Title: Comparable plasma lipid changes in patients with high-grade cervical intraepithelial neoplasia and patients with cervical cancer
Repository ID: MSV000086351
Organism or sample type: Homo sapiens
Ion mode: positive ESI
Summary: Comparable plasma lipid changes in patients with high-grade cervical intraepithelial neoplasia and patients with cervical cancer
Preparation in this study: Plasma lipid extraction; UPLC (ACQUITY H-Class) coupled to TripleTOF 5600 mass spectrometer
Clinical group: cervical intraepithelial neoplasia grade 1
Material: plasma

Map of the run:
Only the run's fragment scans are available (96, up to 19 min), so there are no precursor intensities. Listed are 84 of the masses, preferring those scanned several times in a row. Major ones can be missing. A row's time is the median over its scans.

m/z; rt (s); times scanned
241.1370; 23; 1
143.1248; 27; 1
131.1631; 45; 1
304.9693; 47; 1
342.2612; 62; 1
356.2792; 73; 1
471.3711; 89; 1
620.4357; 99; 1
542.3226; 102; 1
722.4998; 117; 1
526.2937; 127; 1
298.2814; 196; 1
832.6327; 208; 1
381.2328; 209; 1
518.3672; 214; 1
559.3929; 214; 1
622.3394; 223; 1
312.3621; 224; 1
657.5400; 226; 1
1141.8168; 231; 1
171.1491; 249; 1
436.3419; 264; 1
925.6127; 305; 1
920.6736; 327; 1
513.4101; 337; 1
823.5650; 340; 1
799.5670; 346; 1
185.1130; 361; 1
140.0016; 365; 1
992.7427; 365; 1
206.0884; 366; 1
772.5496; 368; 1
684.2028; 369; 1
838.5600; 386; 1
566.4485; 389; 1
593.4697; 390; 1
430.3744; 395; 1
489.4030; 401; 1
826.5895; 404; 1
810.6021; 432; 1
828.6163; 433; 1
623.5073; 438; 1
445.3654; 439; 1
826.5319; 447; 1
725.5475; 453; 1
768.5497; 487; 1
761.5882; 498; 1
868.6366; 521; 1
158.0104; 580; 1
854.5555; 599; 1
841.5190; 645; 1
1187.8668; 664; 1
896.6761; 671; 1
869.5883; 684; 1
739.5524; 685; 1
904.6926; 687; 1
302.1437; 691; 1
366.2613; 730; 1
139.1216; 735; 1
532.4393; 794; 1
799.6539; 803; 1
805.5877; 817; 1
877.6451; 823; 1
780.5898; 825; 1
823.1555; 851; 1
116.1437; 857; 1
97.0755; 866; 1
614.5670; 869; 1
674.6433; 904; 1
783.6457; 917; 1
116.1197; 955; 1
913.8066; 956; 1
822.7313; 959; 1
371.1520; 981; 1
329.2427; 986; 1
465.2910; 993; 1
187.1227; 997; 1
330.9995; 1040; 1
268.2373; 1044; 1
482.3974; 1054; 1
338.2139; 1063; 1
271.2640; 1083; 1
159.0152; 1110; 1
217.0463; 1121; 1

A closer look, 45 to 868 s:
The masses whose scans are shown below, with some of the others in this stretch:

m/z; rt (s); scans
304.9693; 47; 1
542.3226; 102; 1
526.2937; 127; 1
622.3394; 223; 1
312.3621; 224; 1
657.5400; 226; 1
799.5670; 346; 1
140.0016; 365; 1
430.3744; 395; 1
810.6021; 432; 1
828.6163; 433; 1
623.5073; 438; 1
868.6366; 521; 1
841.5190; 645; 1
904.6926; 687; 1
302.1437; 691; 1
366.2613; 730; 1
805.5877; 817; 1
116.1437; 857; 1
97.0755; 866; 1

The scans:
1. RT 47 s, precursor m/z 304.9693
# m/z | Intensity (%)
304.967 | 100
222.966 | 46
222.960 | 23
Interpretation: Likely inorganic or metal-containing ion. Confidence 0.65.

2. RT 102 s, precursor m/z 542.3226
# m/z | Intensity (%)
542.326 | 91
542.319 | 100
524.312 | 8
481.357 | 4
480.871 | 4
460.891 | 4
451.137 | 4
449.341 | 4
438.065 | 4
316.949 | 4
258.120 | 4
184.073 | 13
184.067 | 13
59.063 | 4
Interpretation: Ion formula probably C28H49NO7P+.

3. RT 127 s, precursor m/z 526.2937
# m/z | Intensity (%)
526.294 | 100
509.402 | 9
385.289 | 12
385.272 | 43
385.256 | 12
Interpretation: Ion formula probably C27H45NO7P+.

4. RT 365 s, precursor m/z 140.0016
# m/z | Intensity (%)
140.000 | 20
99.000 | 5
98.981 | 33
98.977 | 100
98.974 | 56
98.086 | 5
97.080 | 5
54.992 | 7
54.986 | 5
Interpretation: Likely inorganic or metal-containing ion. Confidence 0.65.

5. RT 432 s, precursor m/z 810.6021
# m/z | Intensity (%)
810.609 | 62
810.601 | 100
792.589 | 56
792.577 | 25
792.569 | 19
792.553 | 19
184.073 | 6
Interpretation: Ion formula probably C46H85NO8P+. Confidence 0.51.
Peak formulas, by exact mass: 184.073: C5H15NO4P+; 792.589: C46H83NO7P+ loss of H2O; 810.601: precursor; 810.609: precursor

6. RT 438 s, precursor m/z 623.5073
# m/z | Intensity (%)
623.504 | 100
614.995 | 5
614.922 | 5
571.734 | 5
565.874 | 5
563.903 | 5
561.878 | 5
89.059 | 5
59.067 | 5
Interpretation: Likely inorganic or metal-containing ion. Confidence 0.65.

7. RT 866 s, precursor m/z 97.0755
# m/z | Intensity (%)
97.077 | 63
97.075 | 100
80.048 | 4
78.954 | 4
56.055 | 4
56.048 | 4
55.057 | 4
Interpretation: Ion formula probably C5H9N2+. Confidence 0.69.
Peak formulas, by exact mass: 56.048: C3H6N+ loss of C2H3N; 80.048: C5H6N+ loss of NH3; 97.075: precursor; 97.077: precursor

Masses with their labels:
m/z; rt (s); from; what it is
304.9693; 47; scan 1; probably an inorganic or metal-containing ion
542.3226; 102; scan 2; tentatively C28H49NO7P+
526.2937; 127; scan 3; tentatively C27H45NO7P+
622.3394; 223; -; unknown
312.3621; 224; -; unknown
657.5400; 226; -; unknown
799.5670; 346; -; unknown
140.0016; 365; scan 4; probably an inorganic or metal-containing ion
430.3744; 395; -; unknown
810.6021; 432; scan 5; tentatively C46H85NO8P+
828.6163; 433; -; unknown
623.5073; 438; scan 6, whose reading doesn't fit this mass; unknown
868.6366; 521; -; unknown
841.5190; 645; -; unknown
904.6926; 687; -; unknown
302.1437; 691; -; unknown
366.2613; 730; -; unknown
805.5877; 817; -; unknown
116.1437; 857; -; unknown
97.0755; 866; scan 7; tentatively C5H9N2+